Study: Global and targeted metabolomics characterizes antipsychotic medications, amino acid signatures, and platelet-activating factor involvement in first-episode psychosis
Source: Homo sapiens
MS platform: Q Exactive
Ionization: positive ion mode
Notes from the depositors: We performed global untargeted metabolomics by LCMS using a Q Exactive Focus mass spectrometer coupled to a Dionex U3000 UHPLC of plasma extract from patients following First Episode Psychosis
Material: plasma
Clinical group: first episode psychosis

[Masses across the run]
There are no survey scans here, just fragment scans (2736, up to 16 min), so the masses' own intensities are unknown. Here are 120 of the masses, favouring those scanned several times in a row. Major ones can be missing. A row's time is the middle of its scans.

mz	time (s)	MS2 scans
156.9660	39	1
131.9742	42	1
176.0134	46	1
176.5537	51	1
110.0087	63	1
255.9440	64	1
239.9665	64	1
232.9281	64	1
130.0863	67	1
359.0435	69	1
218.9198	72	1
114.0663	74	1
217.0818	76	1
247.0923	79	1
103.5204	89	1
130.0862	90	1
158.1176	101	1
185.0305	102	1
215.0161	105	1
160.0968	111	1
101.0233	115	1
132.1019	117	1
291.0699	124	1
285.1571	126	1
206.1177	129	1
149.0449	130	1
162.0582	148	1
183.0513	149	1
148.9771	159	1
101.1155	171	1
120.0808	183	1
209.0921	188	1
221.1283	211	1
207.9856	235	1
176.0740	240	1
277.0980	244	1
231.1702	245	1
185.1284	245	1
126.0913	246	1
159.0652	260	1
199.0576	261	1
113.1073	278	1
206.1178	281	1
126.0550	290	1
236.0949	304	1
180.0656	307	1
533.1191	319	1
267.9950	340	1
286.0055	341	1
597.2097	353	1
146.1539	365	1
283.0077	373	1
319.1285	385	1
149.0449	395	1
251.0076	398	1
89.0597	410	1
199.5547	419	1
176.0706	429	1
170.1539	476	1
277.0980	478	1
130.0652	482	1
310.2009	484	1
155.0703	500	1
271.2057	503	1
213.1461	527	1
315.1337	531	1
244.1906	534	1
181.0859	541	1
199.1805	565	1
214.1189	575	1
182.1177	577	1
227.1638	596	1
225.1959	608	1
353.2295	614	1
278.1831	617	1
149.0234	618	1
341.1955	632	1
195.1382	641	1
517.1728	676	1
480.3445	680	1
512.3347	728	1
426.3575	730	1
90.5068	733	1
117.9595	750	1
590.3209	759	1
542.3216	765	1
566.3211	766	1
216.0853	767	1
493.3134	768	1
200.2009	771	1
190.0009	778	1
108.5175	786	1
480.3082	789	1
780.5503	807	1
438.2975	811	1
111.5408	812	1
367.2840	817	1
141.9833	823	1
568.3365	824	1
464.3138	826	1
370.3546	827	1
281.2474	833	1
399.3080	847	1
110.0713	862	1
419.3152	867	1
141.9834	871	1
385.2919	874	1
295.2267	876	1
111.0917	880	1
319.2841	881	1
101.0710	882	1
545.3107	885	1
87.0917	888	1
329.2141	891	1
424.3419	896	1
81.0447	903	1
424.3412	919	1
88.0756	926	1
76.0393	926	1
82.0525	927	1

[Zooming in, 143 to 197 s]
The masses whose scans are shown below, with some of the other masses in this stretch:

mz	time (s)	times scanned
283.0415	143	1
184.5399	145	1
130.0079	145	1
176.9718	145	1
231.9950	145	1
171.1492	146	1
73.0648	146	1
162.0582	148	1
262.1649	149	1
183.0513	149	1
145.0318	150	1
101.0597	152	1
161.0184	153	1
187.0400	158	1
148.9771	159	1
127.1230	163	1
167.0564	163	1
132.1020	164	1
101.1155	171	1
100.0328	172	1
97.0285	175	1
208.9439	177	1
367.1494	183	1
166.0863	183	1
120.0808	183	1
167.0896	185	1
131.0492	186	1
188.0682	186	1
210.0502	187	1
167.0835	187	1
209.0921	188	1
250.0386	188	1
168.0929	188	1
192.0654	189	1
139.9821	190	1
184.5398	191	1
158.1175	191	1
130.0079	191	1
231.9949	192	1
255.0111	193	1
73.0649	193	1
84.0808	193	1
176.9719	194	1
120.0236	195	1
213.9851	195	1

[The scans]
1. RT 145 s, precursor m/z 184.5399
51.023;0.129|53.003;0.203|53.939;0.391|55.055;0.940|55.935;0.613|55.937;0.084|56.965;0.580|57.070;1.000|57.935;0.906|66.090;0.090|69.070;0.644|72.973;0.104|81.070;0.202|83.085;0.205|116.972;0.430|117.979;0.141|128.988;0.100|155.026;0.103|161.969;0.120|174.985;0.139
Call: No annotation.

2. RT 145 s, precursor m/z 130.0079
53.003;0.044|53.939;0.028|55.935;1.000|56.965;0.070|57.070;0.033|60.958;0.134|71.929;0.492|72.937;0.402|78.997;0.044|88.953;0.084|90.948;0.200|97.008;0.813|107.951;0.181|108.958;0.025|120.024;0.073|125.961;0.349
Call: Likely inorganic or metal-containing ion.

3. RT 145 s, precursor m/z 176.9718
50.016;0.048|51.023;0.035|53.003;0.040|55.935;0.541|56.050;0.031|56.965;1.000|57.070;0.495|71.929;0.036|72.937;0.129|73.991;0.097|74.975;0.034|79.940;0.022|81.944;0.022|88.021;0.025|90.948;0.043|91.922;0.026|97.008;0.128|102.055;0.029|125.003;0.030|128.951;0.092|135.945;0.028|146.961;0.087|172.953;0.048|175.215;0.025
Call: Likely inorganic or metal-containing ion.

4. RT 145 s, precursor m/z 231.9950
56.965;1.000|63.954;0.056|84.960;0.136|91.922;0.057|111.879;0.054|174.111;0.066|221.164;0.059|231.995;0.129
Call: Likely inorganic or metal-containing ion. A better scan would help confirm this.

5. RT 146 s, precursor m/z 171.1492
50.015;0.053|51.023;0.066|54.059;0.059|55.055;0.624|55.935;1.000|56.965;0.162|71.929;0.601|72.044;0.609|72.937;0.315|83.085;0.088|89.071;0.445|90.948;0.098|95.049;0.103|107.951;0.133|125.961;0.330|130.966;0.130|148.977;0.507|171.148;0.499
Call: Ion formula C9H19N2O+; adduct and structure open. A better scan would help confirm this. Some main peaks are unassigned, so the spectrum may be mixed.

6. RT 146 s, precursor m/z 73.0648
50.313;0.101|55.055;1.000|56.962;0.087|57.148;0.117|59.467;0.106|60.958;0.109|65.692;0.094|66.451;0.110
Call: Ion formula C4H9O+; adduct and structure open.
Chance of each structure for C4H8O [M+H]+: 2-methylpropanal, CC(C)C=O 14% | Butanone, CCC(C)=O 8% | Butanal, CCCC=O 4% | something else 74%
Annotated peaks: 55.055 = C4H7+ (loss of H2O)

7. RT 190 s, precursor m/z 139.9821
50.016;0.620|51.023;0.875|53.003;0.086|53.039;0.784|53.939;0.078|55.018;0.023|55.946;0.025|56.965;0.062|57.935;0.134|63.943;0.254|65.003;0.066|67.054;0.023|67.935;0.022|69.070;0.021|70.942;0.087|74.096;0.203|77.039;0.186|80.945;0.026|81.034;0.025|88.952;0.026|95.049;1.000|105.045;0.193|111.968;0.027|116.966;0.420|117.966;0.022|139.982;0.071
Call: No annotation.

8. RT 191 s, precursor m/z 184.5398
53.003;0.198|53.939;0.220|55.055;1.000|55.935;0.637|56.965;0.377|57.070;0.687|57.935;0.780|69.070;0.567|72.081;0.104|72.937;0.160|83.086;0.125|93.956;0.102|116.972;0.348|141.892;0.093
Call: Unknown.

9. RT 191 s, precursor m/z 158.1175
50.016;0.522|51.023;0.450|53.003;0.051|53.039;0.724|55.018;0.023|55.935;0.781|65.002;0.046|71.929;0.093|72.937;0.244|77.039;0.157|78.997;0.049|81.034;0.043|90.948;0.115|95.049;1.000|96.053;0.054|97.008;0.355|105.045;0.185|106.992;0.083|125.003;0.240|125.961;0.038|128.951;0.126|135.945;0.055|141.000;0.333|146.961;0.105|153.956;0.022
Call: Tentative composition C8H16NO2+. The call may need more than this one scan.
Annotated peaks: 95.049 = C6H7O+ | 81.034 = C5H5O+ | 77.039 = C6H5+ | 65.002 = C4HO+ | 53.039 = C4H5+ | 53.003 = C3HO+ | 51.023 = C4H3+ | 50.016 = C4H2+•

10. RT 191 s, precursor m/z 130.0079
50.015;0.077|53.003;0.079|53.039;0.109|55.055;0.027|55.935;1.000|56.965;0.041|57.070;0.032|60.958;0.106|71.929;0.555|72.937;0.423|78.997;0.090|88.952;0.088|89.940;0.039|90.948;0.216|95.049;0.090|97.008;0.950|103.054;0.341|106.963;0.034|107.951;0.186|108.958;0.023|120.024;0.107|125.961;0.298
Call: Likely inorganic or metal-containing ion.

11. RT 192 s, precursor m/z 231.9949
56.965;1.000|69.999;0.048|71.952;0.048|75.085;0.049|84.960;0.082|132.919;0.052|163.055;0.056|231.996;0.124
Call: Likely inorganic or metal-containing ion. A better scan would help confirm this.

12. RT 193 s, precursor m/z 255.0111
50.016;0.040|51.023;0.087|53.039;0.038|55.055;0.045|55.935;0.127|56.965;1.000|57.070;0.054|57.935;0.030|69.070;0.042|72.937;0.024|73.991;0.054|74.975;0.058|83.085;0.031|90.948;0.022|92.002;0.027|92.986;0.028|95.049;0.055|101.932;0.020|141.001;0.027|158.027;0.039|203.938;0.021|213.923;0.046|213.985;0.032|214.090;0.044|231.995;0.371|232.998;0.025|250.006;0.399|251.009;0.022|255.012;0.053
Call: Low-mass fragments fit 51.023 C4H3+.

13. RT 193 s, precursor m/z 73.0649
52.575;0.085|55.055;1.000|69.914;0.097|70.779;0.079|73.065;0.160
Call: Ion formula C4H9O+; adduct and structure open.
Chance of each structure for C4H8O [M+H]+: 2-methylpropanal, CC(C)C=O 14% | Butanone, CCC(C)=O 8% | Butanal, CCCC=O 4% | something else 74%
Annotated peaks: 73.065 = C4H9O+ (precursor) | 55.055 = C4H7+ (loss of H2O)

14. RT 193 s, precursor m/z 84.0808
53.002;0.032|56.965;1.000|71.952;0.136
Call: Ion formula C5H10N+; adduct and structure open. A better scan would help confirm this. Some main peaks are unassigned, so the spectrum may be mixed.

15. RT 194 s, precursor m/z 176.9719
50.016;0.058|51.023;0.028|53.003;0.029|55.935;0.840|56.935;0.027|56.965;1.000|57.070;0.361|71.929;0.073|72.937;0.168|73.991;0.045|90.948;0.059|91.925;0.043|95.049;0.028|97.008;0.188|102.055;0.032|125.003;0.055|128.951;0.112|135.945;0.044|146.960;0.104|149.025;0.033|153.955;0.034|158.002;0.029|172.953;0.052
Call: Likely inorganic or metal-containing ion.

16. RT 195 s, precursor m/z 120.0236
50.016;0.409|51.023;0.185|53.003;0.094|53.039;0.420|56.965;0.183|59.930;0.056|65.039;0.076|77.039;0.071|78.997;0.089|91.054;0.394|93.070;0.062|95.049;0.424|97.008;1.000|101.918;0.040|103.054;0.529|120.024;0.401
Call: Unassigned.

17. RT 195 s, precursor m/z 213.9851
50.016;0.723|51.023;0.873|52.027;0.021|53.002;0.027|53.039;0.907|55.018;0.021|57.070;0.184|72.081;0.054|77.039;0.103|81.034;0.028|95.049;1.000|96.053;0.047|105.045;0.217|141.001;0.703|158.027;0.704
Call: Not annotated.

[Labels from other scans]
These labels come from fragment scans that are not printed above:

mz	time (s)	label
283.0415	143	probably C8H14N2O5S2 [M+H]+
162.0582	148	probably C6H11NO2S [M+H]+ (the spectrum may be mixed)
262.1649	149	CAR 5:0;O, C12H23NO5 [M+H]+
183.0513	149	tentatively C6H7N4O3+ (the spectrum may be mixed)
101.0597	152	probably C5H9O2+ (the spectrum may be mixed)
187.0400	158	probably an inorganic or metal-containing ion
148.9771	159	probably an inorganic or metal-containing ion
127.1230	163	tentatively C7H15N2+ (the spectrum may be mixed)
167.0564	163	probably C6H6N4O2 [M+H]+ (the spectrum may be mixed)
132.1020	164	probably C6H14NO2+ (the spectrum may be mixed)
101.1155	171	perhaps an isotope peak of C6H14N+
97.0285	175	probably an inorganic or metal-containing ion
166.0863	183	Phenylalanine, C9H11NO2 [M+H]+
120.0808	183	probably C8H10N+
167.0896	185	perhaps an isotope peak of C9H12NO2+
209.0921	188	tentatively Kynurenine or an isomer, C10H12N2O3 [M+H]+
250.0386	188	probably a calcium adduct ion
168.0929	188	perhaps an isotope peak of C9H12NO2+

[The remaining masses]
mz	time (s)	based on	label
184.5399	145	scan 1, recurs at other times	no label (perhaps background, or a peak's tail)
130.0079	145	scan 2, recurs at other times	probably an inorganic or metal-containing ion (perhaps background, or a peak's tail)
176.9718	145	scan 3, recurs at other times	probably an inorganic or metal-containing ion (perhaps background, or a peak's tail)
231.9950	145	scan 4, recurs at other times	probably an inorganic or metal-containing ion (perhaps background, or a peak's tail)
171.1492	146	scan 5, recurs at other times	probably C9H19N2O+ (the spectrum may be mixed) (perhaps background, or a peak's tail)
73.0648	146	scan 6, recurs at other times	C4H9O+ (perhaps background, or a peak's tail)
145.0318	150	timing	probably [M+H-NH3]+ of the molecule that gives 162.0582 (C6H11NO2S)
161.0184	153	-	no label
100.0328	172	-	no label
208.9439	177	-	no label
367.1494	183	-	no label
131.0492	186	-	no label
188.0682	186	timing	probably [M+Na]+ of the molecule that gives 166.0863 (Phenylalanine)
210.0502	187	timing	probably [M+2Na-H]+ of the molecule that gives 166.0863 (Phenylalanine)
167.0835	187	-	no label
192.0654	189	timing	probably [M+H-NH3]+ of the molecule that gives 209.0921 (tentatively Kynurenine or an isomer)
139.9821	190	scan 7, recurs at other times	no label (perhaps background, or a peak's tail)
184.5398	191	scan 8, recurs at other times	no label (perhaps background, or a peak's tail)
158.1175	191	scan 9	tentatively C8H16NO2+
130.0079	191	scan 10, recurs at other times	probably an inorganic or metal-containing ion (perhaps background, or a peak's tail)
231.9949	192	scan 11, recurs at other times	probably an inorganic or metal-containing ion (perhaps background, or a peak's tail)
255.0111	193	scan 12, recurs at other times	no label (perhaps background, or a peak's tail)
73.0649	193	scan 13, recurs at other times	C4H9O+ (perhaps background, or a peak's tail)
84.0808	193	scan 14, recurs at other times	probably C5H10N+ (the spectrum may be mixed) (perhaps background, or a peak's tail)
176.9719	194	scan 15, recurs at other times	probably an inorganic or metal-containing ion (perhaps background, or a peak's tail)
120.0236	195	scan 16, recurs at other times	no label (perhaps background, or a peak's tail)
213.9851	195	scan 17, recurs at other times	no label (perhaps background, or a peak's tail)

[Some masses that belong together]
- At 148 s, 2 masses probably come from one molecule, C6H11NO2S: 162.0582 [M+H]+ and 145.0318 [M+H-NH3]+.
- At 183 s, 3 masses probably come from one molecule, Phenylalanine (C9H11NO2): 166.0863 [M+H]+, 188.0682 [M+Na]+ and 210.0502 [M+2Na-H]+.
- At 188 s, 2 masses probably come from one molecule, tentatively Kynurenine or an isomer (C10H12N2O3): 209.0921 [M+H]+ and 192.0654 [M+H-NH3]+.